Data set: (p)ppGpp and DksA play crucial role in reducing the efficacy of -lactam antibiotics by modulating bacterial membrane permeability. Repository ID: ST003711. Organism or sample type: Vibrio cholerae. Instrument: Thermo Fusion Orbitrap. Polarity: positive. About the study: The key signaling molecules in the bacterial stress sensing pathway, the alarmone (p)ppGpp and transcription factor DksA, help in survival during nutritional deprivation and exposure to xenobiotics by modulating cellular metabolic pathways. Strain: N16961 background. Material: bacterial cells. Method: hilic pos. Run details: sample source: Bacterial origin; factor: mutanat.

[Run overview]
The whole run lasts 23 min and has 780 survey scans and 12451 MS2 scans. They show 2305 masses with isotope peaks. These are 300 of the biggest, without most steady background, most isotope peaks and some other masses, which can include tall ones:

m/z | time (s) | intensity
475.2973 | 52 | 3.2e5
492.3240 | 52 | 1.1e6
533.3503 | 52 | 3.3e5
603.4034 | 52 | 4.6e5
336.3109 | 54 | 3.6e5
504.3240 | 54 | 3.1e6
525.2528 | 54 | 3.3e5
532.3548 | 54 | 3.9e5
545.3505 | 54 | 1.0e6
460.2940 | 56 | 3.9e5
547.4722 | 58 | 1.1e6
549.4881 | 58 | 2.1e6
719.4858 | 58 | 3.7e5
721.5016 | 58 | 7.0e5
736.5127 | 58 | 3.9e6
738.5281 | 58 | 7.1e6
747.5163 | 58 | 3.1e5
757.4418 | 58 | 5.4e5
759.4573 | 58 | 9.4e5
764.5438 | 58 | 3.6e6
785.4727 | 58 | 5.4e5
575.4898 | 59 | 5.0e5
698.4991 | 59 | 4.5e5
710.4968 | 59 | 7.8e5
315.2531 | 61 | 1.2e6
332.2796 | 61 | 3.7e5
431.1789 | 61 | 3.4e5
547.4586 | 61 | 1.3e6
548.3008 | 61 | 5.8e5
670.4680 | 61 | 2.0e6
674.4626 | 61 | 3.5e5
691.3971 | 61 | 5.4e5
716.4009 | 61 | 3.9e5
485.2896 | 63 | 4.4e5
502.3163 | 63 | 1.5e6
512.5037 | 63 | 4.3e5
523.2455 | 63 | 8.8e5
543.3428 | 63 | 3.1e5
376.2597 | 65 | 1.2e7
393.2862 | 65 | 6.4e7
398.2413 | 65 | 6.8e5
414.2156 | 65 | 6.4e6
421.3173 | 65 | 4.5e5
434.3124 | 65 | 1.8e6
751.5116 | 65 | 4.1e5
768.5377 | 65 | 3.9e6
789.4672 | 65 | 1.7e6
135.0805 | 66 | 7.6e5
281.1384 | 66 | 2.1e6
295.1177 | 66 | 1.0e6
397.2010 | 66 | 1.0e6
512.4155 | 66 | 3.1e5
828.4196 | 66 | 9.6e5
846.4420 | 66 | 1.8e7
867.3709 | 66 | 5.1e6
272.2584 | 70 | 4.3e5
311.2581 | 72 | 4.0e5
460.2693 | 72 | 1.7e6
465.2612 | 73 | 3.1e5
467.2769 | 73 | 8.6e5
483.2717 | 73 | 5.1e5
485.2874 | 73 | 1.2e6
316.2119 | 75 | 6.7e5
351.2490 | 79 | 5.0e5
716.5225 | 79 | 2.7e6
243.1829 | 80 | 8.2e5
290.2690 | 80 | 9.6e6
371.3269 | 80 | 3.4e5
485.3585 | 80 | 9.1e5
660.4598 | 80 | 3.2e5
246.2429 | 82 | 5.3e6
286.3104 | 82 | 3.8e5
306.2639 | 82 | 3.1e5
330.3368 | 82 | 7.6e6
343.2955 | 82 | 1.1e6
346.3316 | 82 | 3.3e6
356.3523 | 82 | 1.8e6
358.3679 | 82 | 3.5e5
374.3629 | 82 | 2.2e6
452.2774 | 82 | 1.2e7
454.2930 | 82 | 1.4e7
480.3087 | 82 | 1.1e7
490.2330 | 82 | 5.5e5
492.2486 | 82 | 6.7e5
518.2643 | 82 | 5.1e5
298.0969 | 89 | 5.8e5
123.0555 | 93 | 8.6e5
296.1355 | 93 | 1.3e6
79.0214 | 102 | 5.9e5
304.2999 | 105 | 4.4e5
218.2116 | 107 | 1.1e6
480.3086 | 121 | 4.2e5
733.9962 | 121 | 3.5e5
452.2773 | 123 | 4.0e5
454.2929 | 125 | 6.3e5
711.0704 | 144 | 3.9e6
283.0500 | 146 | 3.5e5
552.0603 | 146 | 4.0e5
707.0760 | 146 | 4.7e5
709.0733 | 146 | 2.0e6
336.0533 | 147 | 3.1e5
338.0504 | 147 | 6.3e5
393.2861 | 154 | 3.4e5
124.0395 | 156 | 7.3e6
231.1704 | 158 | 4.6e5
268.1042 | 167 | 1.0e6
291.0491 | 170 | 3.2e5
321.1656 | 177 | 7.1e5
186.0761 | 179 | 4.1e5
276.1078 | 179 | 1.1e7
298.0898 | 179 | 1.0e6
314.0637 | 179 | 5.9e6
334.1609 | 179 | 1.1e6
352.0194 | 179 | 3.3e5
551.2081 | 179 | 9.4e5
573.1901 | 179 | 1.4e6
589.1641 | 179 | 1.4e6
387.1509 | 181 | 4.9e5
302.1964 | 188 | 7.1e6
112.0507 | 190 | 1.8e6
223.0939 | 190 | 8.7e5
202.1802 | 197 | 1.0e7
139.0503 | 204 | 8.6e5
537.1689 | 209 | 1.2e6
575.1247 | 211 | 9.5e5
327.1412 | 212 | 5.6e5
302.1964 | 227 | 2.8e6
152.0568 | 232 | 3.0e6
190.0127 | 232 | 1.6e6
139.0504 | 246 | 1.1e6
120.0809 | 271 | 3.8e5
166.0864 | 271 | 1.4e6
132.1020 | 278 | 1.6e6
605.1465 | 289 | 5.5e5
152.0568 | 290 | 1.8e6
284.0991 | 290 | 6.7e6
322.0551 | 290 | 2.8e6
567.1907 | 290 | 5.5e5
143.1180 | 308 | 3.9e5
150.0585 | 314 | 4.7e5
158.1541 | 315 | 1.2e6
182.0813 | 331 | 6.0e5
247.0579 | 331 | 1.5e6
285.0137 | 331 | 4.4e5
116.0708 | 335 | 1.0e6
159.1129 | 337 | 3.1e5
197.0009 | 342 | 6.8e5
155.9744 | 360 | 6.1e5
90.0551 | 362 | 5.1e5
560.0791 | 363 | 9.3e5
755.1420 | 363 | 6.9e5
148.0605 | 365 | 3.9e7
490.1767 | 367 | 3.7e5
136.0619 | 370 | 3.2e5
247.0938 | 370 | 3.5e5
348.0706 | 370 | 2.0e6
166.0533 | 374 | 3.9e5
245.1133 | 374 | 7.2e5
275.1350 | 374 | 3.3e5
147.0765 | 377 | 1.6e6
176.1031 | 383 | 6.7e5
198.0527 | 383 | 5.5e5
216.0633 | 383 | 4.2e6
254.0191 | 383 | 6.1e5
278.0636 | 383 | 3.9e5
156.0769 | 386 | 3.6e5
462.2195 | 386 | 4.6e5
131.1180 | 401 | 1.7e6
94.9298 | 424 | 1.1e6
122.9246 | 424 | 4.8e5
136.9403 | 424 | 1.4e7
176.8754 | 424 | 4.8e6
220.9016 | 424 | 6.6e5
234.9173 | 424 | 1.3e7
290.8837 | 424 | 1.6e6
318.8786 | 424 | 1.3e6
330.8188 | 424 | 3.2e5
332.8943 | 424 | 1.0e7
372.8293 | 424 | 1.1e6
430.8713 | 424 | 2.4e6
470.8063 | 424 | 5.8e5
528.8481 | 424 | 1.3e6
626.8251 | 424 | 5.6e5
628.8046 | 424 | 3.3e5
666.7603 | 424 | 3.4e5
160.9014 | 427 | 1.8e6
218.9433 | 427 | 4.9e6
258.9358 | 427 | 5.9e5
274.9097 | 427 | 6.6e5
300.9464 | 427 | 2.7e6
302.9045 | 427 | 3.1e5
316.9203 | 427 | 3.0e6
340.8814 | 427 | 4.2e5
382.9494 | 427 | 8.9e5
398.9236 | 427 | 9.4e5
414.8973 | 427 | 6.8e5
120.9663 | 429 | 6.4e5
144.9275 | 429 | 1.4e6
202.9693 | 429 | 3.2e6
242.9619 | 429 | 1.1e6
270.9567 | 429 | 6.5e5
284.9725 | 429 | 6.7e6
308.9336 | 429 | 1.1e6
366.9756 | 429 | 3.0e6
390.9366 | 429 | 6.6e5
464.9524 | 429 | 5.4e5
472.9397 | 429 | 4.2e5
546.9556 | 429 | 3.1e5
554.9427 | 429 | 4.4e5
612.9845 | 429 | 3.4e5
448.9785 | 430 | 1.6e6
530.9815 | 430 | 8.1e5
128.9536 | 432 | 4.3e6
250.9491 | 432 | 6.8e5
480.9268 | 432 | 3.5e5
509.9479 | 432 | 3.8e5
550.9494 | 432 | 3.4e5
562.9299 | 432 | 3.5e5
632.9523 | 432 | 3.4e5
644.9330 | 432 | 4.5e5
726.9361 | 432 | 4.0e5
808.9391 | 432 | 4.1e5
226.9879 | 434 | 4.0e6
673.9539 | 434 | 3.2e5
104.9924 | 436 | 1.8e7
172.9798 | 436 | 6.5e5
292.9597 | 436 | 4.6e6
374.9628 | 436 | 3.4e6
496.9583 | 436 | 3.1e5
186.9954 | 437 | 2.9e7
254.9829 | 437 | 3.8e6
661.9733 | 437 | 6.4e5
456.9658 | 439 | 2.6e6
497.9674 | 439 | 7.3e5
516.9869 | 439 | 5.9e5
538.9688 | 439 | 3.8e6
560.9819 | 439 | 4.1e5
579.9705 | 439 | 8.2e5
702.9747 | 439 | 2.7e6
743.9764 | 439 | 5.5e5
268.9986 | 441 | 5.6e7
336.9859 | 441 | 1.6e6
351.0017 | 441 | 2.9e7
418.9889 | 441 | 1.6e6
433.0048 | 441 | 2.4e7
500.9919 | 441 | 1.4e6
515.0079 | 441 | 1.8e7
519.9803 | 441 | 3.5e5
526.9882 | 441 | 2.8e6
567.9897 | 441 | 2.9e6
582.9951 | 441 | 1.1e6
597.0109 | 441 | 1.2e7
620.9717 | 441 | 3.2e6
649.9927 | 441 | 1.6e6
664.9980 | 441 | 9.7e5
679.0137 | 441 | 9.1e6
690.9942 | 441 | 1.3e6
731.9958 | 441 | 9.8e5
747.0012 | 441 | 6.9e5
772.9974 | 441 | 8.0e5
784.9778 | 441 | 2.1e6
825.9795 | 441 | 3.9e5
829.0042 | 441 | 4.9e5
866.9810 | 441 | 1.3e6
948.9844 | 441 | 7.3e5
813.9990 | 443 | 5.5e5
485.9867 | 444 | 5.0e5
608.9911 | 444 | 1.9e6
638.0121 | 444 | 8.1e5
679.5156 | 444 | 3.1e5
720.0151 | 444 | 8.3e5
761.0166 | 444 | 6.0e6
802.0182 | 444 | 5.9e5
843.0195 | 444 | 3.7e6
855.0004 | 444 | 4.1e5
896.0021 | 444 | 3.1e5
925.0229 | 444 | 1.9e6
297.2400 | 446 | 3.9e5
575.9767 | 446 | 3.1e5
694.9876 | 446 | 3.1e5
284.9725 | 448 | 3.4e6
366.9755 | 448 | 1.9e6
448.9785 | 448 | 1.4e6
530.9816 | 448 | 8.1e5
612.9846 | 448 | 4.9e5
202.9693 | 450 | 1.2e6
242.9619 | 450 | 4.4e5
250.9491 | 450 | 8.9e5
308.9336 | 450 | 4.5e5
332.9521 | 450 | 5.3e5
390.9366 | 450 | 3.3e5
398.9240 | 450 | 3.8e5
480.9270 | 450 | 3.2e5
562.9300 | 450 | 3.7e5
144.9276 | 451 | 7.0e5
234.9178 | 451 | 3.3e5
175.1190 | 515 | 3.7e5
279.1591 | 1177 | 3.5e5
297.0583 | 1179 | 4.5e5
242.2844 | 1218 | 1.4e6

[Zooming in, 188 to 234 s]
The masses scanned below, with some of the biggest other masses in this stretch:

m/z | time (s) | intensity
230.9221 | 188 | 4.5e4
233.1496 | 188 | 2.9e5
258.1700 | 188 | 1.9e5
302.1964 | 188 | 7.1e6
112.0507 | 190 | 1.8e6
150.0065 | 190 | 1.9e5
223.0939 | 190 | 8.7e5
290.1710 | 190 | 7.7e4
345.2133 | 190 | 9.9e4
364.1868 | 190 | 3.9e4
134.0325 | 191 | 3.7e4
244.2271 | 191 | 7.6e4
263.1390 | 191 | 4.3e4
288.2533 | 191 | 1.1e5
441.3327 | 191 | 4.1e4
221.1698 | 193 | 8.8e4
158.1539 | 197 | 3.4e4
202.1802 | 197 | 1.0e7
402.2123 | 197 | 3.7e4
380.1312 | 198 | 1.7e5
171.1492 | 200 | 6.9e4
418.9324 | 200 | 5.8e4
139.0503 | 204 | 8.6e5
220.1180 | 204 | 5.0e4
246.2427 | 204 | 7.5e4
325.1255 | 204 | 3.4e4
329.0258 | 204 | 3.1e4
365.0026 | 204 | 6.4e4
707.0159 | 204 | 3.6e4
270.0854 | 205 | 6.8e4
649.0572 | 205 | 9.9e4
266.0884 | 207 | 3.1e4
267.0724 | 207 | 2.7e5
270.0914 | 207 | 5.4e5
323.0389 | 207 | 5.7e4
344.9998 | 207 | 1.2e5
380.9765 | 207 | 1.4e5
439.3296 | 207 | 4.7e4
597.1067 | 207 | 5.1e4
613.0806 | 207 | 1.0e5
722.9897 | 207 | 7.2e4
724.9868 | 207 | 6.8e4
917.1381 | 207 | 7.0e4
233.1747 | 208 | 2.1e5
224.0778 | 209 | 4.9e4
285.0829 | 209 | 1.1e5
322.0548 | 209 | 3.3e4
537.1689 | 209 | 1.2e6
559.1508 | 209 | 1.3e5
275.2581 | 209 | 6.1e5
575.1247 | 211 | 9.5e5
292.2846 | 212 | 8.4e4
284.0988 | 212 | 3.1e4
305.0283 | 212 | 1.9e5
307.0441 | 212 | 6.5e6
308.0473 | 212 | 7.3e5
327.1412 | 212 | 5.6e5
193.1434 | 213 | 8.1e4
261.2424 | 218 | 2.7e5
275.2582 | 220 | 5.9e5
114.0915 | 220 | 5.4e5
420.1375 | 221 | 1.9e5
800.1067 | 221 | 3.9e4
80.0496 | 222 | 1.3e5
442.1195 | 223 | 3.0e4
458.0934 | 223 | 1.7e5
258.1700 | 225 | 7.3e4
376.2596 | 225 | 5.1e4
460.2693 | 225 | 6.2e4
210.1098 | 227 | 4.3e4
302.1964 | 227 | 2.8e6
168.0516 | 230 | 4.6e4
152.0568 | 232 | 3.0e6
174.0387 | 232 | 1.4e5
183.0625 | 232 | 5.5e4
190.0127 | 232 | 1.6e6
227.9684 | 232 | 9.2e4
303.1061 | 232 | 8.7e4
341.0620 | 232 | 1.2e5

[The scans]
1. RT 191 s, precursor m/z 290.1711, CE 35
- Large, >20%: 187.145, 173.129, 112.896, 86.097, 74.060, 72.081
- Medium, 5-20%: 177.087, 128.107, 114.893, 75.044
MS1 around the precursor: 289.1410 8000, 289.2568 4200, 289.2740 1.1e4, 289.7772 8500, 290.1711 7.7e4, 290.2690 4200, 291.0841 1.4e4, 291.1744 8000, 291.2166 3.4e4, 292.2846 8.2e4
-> Likely formula C12H23N3O5 ([M+H]+, ion C12H24N3O5+). Estimated probability 0.96.
Annotated peaks: m/z 72.081 C4H10N+ | m/z 74.060 C3H8NO+ | m/z 75.044 C3H7O2+ | m/z 86.097 C5H12N+ | m/z 128.107 C7H14NO+ | m/z 173.129 C8H17N2O2+ | m/z 177.087 C6H13N2O4+ | m/z 187.145 C9H19N2O2+

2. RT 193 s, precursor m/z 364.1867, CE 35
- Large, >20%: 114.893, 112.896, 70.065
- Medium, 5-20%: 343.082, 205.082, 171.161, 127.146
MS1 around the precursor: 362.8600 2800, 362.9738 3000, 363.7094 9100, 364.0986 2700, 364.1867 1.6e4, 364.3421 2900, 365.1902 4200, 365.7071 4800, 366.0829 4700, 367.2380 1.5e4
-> No confident match or formula.

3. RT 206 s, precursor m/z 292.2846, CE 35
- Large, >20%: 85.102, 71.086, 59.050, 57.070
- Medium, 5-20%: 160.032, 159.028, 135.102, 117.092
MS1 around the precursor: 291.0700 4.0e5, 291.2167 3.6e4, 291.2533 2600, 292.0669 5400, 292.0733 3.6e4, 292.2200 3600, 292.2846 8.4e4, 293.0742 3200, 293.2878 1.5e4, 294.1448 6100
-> Likely formula C16H34O3 ([M+NH4]+, ion C16H38NO3+). Estimated probability 0.94.
Annotated peaks: m/z 57.070 C4H9+ | m/z 59.050 C3H7O+ | m/z 71.086 C5H11+ | m/z 85.102 C6H13+ | m/z 117.092 C6H13O2+ | m/z 135.102 C6H15O3+

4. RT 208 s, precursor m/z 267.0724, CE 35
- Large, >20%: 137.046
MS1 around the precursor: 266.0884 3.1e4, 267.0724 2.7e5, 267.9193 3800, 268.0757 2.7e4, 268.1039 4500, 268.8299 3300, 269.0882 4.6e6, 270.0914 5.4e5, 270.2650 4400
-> Likely formula C10H10N4O5 ([M+H]+, ion C10H11N4O5+). Estimated probability 0.97.
Candidates for C10H10N4O5 [M+H]+, with the chance of each: O=CC(CO)OC(C=O)n1cnc2c(=O)[nH]cnc21 15% | other 85%
Annotated peaks: m/z 137.046 C5H5N4O+

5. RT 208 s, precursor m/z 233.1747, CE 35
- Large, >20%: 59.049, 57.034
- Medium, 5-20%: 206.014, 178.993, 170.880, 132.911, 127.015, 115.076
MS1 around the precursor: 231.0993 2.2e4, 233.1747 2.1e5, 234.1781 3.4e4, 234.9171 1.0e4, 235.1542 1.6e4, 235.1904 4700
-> The ion is C12H25O4+. Estimated probability 0.98.
Candidates, with the chance of each: C=CCOCC(C)OCC(C)OCC(C)O as [M+H]+ 5% | Tetrapropylene glycol, CC(O)COC(C)COC(C)COC(C)CO as [M+H-H2O]+ 5% | other 90%
Annotated peaks: m/z 57.034 C3H5O+ | m/z 59.049 C3H7O+ | m/z 115.076 C6H11O2+

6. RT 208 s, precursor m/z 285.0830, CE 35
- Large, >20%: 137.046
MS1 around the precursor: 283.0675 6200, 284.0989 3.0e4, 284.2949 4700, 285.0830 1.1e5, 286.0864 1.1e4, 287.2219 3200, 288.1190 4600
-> The ion is C10H13N4O6+. Estimated probability 0.97.
Annotated peaks: m/z 137.046 C5H5N4O+

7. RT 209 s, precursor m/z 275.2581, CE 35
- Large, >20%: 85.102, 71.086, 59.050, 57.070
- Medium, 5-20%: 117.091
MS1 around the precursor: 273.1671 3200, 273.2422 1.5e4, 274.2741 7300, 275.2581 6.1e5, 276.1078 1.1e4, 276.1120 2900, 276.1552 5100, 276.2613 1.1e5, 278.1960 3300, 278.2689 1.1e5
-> Likely formula C16H34O3 ([M+H]+, ion C16H35O3+). Estimated probability 0.99.
Candidates for C16H34O3 [M+H]+, with the chance of each: 1-(1-decoxypropan-2-yloxy)propan-2-ol, CCCCCCCCCCOCC(C)OCC(C)O 11% | CC(C)CCCC(C)CCOCC(C)OCC(C)O (in silico) 8% | other 81%
Annotated peaks: m/z 57.070 C4H9+ | m/z 59.050 C3H7O+ | m/z 71.086 C5H11+ | m/z 85.102 C6H13+ | m/z 117.091 C6H13O2+

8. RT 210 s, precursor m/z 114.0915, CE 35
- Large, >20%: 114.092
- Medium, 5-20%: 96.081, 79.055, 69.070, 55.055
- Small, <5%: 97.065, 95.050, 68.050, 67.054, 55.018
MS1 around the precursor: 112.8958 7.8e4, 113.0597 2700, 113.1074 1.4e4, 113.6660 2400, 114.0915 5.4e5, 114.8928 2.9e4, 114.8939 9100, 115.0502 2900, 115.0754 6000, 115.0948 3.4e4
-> The ion is C6H12NO+. Estimated probability 1.00.
Annotated peaks: m/z 55.018 C3H3O+ | m/z 55.055 C4H7+ | m/z 67.054 C5H7+ | m/z 68.050 C4H6N+ | m/z 69.070 C5H9+ | m/z 79.055 C6H7+ | m/z 96.081 C6H10N+ | m/z 97.065 C6H9O+ | m/z 114.092 C6H12NO+ (precursor)

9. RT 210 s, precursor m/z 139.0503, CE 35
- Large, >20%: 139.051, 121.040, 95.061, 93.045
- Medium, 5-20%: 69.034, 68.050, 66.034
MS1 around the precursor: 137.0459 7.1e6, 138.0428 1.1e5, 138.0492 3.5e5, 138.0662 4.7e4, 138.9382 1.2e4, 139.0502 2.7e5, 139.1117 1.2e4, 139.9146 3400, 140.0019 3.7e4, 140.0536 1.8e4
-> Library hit: Urocanic acid; C6H6N2O2; [M+H]+; O=C(O)C=Cc1c[nH]cn1. Compound class: Organoheterocyclic compounds / Azoles.
Annotated peaks: m/z 66.034 C4H4N+ | m/z 68.050 C4H6N+ | m/z 93.045 C5H5N2+ | m/z 95.061 C5H7N2+ | m/z 121.040 C6H5N2O+ | m/z 139.051 C6H7N2O2+ (precursor)

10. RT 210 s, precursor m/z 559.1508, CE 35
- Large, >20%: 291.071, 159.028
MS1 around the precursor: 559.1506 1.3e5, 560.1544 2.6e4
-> The ion is C20H24N8NaO10+. This ion alone may not settle the call. Estimated probability 0.96.
Annotated peaks: m/z 159.028 C5H4N4NaO+

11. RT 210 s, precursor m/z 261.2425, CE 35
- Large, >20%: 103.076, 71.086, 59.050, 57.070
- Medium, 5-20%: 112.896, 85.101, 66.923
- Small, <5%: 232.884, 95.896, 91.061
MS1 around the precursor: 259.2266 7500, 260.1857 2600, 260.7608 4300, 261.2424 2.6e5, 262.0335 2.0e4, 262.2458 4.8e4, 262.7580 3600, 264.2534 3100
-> Likely formula C15H32O3 ([M+H]+, ion C15H33O3+). Estimated probability 0.97. Class: Organooxygen compounds.
Candidates for C15H32O3 [M+H]+, with the chance of each: 1-[2-(2-methoxyethoxy)ethoxy]decane, CCCCCCCCCCOCCOCCOC 45% | other 55%
Annotated peaks: m/z 57.070 C4H9+ | m/z 59.050 C3H7O+ | m/z 71.086 C5H11+ | m/z 85.101 C6H13+ | m/z 103.076 C5H11O2+

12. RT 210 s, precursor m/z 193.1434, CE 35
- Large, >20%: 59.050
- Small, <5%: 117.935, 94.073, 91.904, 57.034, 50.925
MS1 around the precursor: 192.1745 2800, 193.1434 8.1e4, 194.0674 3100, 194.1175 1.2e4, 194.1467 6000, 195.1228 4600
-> The ion is C9H21O4+. Estimated probability 0.94.
Candidates for C9H20O4 [M+H]+, with the chance of each: 2-[2-(2-hydroxypropoxy)propoxy]propan-1-ol, CC(O)COC(C)COC(C)CO 26% | 3-[3-(3-hydroxypropoxy)propoxy]propan-1-ol, OCCCOCCCOCCCO 11% | CC(CO)OCCCOCCCO (in silico) 4% | other 59%
Annotated peaks: m/z 57.034 C3H5O+ | m/z 59.050 C3H7O+

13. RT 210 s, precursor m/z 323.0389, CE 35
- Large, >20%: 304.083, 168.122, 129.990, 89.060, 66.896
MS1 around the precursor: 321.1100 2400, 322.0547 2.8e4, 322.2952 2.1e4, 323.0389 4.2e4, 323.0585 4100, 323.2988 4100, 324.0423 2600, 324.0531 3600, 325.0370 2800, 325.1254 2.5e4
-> The ion is C10H12KN4O6+. This ion alone may not settle the call. Estimated probability 0.95.
Annotated peaks: m/z 89.060 C4H9O2+

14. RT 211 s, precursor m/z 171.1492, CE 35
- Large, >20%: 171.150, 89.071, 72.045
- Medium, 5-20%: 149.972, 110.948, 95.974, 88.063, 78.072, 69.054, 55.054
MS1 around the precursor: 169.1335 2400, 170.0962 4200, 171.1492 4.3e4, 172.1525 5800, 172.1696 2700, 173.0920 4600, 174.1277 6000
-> Likely formula C9H18N2O ([M+H]+, ion C9H19N2O+). Estimated probability 0.94.
Candidates for C9H18N2O [M+H]+, with the chance of each: 3-Cyclohexyl-1,1-dimethylurea, CN(C)C(=O)NC1CCCCC1 28% | N,N,4,4,6-pentamethyl-5,6-dihydro-1,3-oxazin-2-amine, CC1CC(C)(C)N=C(N(C)C)O1 4% | other 68%
Annotated peaks: m/z 55.054 C4H7+ | m/z 72.045 C3H6NO+ | m/z 89.071 C3H9N2O+ | m/z 171.150 C9H19N2O+ (precursor)

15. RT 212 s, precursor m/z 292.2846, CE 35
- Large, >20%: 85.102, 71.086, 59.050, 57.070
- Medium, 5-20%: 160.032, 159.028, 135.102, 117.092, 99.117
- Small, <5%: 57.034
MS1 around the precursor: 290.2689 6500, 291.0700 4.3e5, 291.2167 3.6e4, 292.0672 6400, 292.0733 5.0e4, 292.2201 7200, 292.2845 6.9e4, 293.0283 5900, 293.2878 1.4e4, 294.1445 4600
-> Likely formula C16H34O3 ([M+NH4]+, ion C16H38NO3+). Estimated probability 0.95.
Annotated peaks: m/z 57.034 C3H5O+ | m/z 57.070 C4H9+ | m/z 59.050 C3H7O+ | m/z 71.086 C5H11+ | m/z 85.102 C6H13+ | m/z 99.117 C7H15+ | m/z 117.092 C6H13O2+ | m/z 135.102 C6H15O3+

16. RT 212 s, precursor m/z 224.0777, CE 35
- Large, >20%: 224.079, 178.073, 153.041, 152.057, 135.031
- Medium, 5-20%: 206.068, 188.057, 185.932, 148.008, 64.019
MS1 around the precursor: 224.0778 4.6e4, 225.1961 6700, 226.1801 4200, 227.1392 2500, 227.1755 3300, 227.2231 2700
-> Likely formula C8H9N5O3 ([M+H]+, ion C8H10N5O3+). Estimated probability 0.96. Class: Imidazopyrimidines.
Candidates for C8H9N5O3 [M+H]+, with the chance of each: CC(O)C(=O)Nc1nc2nc[nH]c2c(=O)[nH]1 (in silico) 9% | N2-Carboxyethyl-guanine, O=C(O)CCNc1nc2nc[nH]c2c(=O)[nH]1 6% | other 85%
Annotated peaks: m/z 135.031 C5H3N4O+ | m/z 152.057 C5H6N5O+ | m/z 153.041 C5H5N4O2+ | m/z 178.073 C7H8N5O+ | m/z 188.057 C8H6N5O+ | m/z 206.068 C8H8N5O2+ | m/z 224.079 C8H10N5O3+ (precursor)

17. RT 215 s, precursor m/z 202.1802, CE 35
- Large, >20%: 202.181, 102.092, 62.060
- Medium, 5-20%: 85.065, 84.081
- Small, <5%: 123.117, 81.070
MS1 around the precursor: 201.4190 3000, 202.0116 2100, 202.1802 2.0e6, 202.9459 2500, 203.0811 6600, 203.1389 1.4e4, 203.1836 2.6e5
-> 4-Hydroxy-1-(2-hydroxyethyl)-2,2,6,6-tetramethylpiperidine, C11H23NO2, [M+H]+, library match (level 2). SMILES CC1(C)CC(O)CC(C)(C)N1CCO.
Annotated peaks: m/z 62.060 C2H8NO+ | m/z 81.070 C6H9+ | m/z 84.081 C5H10N+ tetrahydropyridinium (piperidine type) | m/z 85.065 C5H9O+ | m/z 102.092 C5H12NO+ | m/z 123.117 C9H15+ | m/z 202.181 C11H24NO2+ (precursor)

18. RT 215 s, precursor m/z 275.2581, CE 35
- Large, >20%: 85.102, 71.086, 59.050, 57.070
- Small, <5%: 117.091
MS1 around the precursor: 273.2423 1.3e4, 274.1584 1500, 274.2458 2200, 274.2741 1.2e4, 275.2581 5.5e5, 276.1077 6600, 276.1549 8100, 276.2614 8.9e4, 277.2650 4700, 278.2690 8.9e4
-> Likely formula C16H34O3 ([M+H]+, ion C16H35O3+). Estimated probability 0.98.
Candidates for C16H34O3 [M+H]+, with the chance of each: 1-(1-decoxypropan-2-yloxy)propan-2-ol, CCCCCCCCCCOCC(C)OCC(C)O 11% | CC(C)CCCC(C)CCOCC(C)OCC(C)O (in silico) 8% | other 81%
Annotated peaks: m/z 57.070 C4H9+ | m/z 59.050 C3H7O+ | m/z 71.086 C5H11+ | m/z 85.102 C6H13+ | m/z 117.091 C6H13O2+

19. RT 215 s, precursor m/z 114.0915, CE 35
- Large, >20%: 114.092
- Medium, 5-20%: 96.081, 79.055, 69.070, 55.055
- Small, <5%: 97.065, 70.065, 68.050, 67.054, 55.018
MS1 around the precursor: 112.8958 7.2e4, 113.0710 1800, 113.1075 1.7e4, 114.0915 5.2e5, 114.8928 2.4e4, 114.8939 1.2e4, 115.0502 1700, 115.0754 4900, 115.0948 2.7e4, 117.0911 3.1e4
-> The ion is C6H12NO+. Estimated probability 1.00.
Annotated peaks: m/z 55.018 C3H3O+ | m/z 55.055 C4H7+ | m/z 67.054 C5H7+ | m/z 68.050 C4H6N+ | m/z 69.070 C5H9+ | m/z 70.065 C4H8N+ | m/z 79.055 C6H7+ | m/z 96.081 C6H10N+ | m/z 97.065 C6H9O+ | m/z 114.092 C6H12NO+ (precursor)

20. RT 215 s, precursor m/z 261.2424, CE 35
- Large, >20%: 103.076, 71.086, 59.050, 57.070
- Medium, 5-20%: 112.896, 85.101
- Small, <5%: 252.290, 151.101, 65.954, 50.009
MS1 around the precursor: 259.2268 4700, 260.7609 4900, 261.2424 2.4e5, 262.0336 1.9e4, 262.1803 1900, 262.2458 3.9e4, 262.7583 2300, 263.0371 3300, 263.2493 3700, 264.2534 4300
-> Likely formula C15H32O3 ([M+H]+, ion C15H33O3+). Estimated probability 0.97. Class: Organooxygen compounds.
Candidates for C15H32O3 [M+H]+, with the chance of each: 1-[2-(2-methoxyethoxy)ethoxy]decane, CCCCCCCCCCOCCOCCOC 45% | other 55%
Annotated peaks: m/z 57.070 C4H9+ | m/z 59.050 C3H7O+ | m/z 71.086 C5H11+ | m/z 85.101 C6H13+ | m/z 103.076 C5H11O2+

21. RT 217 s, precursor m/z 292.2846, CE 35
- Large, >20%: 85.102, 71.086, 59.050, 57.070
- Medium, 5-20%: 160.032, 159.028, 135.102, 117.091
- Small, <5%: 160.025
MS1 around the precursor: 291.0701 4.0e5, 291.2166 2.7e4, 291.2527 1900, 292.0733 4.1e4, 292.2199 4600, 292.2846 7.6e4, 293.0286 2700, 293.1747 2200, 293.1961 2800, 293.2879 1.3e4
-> Likely formula C16H34O3 ([M+NH4]+, ion C16H38NO3+). Estimated probability 0.94.
Annotated peaks: m/z 57.070 C4H9+ | m/z 59.050 C3H7O+ | m/z 71.086 C5H11+ | m/z 85.102 C6H13+ | m/z 117.091 C6H13O2+ | m/z 135.102 C6H15O3+

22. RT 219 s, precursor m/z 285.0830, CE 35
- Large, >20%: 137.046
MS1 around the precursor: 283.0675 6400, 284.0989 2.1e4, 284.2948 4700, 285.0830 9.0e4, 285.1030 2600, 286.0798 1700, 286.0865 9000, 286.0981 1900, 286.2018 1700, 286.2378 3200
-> The ion is C10H13N4O6+. Estimated probability 0.95.
Annotated peaks: m/z 137.046 C5H5N4O+

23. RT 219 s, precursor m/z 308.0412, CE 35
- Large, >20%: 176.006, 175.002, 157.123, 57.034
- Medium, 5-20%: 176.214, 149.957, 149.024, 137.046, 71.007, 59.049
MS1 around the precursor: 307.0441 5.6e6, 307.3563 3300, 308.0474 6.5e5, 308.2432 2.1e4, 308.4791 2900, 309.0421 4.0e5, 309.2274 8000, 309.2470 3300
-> No confident match or formula. The spectrum may be mixed.

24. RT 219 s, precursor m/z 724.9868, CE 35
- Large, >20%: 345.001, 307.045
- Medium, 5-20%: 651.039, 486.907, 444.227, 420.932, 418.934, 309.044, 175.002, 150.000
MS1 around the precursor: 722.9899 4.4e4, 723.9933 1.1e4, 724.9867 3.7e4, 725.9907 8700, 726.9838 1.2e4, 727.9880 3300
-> Tentative formulas, best first: C17H19N4O24P2+ 0.18.

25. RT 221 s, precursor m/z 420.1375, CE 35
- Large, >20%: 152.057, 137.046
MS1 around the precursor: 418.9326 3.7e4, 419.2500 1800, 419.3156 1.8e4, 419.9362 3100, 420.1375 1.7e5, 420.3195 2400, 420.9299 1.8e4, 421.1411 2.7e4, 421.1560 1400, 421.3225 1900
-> Unassigned.

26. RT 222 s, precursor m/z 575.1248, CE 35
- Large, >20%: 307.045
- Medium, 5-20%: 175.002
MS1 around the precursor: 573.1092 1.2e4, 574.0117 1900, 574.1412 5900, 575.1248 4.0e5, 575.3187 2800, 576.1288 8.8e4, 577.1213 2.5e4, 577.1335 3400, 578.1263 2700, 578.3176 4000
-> Appears at about the same time as scan 10, and together they fit one molecule, C20H24N8O10, as [M+Na]+ there and [M+K]+ here. So this ion is probably C20H24KN8O10+.
Annotated peaks: m/z 175.002 C5H4KN4O+

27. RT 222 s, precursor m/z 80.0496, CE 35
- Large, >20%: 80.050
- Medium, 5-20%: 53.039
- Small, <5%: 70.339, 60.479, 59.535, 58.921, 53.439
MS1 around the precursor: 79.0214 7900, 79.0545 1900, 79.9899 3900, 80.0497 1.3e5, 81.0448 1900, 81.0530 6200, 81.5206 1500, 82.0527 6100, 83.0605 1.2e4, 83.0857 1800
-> The ion is C5H6N+. This scan alone may not settle the call. Estimated probability 0.97.
Annotated peaks: m/z 53.039 C4H5+ | m/z 80.050 C5H6N+ (precursor)

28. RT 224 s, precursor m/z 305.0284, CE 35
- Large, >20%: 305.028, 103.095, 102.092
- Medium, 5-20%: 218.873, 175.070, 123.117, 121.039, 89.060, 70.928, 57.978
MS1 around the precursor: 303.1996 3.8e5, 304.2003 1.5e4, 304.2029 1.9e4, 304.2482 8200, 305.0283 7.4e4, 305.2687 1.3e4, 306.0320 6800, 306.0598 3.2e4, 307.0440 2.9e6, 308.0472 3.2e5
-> This mass peaks at the same time as that of scan 4, and together they fit one molecule, C10H10N4O5, as [M+H]+ there and [M+K]+ here. So this ion is probably C10H10KN4O5+.

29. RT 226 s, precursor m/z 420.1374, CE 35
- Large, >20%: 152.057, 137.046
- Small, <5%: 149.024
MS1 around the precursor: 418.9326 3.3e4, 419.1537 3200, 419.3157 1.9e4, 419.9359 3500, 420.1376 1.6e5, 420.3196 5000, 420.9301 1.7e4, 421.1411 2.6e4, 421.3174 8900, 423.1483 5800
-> No confident match or formula.

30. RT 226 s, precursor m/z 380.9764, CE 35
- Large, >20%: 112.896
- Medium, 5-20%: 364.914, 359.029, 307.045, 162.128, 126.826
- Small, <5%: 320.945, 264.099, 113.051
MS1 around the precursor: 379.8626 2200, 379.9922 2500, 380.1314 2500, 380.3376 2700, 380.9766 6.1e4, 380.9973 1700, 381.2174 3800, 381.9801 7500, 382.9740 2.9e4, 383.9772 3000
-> Reads as inorganic or metal-containing ion. This scan alone may not settle the call. Estimated probability 0.78.

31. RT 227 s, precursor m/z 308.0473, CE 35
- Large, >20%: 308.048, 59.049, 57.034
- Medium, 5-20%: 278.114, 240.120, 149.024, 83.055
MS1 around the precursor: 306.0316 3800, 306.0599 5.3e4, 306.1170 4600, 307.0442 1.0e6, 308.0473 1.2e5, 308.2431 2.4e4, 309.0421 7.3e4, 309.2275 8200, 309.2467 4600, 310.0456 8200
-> Likely Inosine, O=c1nc[nH]c2c1ncn2C1OC(CO)C(O)C1O or a close isomer (C10H12N4O5, [M+K]+). What was isolated is the M+1 isotope of that ion. Estimated probability 0.71.

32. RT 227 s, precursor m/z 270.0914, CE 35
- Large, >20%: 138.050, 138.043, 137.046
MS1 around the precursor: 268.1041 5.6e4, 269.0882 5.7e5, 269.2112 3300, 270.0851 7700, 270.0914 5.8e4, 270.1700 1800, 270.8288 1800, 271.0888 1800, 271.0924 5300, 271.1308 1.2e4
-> Tentatively Inosine, O=c1nc[nH]c2c1ncn2C1OC(CO)C(O)C1O (C10H12N4O5, [M+H]+). What was isolated is the M+1 isotope of that ion. Estimated probability 0.56.

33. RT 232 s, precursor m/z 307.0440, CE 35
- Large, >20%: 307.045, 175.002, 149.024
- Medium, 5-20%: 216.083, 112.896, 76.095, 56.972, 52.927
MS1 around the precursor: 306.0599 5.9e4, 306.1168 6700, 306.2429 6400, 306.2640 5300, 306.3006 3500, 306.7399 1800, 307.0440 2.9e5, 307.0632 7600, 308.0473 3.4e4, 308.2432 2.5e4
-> Tentatively Inosine, O=c1nc[nH]c2c1ncn2C1OC(CO)C(O)C1O (C10H12N4O5, [M+K]+). This ion alone may not settle the call. Estimated probability 0.56.
Annotated peaks: m/z 149.024 C8H5O3+ | m/z 175.002 C5H4KN4O+ | m/z 307.045 C10H12KN4O5+ (precursor)

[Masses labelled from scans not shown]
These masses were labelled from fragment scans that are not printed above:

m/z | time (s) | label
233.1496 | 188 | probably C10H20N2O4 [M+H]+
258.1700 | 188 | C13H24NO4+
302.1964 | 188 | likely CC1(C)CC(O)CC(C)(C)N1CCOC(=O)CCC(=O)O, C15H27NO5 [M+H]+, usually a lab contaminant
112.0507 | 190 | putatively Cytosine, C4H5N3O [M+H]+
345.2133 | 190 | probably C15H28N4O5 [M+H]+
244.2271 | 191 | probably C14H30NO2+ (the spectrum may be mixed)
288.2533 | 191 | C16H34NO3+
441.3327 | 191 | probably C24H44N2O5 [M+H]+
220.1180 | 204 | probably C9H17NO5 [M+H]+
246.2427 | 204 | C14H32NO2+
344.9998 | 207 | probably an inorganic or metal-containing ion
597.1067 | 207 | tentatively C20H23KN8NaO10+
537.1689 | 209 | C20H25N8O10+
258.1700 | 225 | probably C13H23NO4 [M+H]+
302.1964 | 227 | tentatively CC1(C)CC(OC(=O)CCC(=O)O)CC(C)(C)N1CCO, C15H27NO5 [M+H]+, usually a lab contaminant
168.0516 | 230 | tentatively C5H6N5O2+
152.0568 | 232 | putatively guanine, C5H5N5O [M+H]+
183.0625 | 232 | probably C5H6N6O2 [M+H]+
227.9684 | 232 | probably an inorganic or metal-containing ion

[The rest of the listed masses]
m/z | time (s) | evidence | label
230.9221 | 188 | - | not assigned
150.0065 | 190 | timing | probably [M+K]+ of the molecule that gives 112.0507 (putatively Cytosine)
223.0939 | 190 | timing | probably [2M+H]+ of the molecule that gives 112.0507 (putatively Cytosine)
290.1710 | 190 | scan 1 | probably C12H23N3O5 [M+H]+
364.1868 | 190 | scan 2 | not assigned
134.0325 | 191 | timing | probably [M+Na]+ of the molecule that gives 112.0507 (putatively Cytosine)
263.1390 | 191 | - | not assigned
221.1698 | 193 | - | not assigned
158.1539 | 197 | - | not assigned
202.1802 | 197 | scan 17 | putatively 4-Hydroxy-1-(2-hydroxyethyl)-2,2,6,6-tetramethylpiperidine, C11H23NO2 [M+H]+, usually a lab contaminant
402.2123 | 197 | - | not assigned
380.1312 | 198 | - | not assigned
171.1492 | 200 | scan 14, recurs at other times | probably C9H18N2O [M+H]+ (perhaps background, or a peak's tail)
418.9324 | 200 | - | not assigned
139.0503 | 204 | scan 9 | putatively Urocanic acid, C6H6N2O2 [M+H]+
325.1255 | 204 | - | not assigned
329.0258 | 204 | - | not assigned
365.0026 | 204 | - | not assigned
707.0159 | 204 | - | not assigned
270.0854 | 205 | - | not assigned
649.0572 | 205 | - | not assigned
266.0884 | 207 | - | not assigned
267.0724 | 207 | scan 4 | probably C10H10N4O5 [M+H]+
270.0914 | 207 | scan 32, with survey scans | probably an isotope peak of 269.0882
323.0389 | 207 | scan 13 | probably C10H12KN4O6+
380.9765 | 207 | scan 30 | probably an inorganic or metal-containing ion
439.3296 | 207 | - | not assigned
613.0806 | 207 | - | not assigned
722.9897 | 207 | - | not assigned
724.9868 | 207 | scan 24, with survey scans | probably an isotope peak of 722.9897
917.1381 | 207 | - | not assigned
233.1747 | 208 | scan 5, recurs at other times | C12H25O4+ (perhaps background, or a peak's tail)
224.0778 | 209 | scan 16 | probably C8H9N5O3 [M+H]+
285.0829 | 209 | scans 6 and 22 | C10H13N4O6+
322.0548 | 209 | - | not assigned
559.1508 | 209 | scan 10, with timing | probably [2M+Na]+ of the molecule that gives 307.0441 (tentatively Inosine)
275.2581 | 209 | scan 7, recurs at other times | probably C16H34O3 [M+H]+ (perhaps background, or a peak's tail)
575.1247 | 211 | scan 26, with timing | probably [2M+K]+ of the molecule that gives 307.0441 (tentatively Inosine)
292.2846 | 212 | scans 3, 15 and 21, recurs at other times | probably C16H34O3 [M+NH4]+ (perhaps background, or a peak's tail)
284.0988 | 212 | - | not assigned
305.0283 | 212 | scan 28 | probably C10H10KN4O5+ (the spectrum may be mixed)
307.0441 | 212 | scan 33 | tentatively Inosine, C10H12N4O5 [M+K]+
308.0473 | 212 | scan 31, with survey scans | probably an isotope peak of 307.0441
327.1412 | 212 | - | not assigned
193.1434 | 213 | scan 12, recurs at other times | C9H21O4+ (perhaps background, or a peak's tail)
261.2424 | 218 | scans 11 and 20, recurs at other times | probably C15H32O3 [M+H]+ (perhaps background, or a peak's tail)
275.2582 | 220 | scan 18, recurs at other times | probably C16H34O3 [M+H]+ (perhaps background, or a peak's tail)
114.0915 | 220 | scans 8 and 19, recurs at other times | C6H12NO+ (perhaps background, or a peak's tail)
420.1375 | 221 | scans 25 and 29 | not assigned
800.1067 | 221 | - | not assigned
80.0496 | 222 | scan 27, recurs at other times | probably C5H6N+ (perhaps background, or a peak's tail)
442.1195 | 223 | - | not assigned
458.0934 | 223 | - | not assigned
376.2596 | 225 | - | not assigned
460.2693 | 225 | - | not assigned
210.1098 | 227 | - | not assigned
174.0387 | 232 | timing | probably [M+Na]+ of the molecule that gives 152.0568 (putatively guanine)
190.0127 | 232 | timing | probably [M+K]+ of the molecule that gives 152.0568 (putatively guanine)
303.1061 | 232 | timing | probably [2M+H]+ of the molecule that gives 152.0568 (putatively guanine)
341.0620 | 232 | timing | probably [2M+K]+ of the molecule that gives 152.0568 (putatively guanine)

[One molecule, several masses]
- At 190 s, 4 masses probably come from one molecule, putatively Cytosine (C4H5N3O): 112.0507 [M+H]+, 134.0325 [M+Na]+, 150.0065 [M+K]+ and 223.0939 [2M+H]+.
- At 212 s, 3 masses probably come from one molecule, tentatively Inosine (C10H12N4O5): 307.0441 [M+K]+, 559.1508 [2M+Na]+ and 575.1247 [2M+K]+.
- At 232 s, 5 masses probably come from one molecule, putatively guanine (C5H5N5O): 152.0568 [M+H]+, 174.0387 [M+Na]+, 190.0127 [M+K]+, 303.1061 [2M+H]+ and 341.0620 [2M+K]+.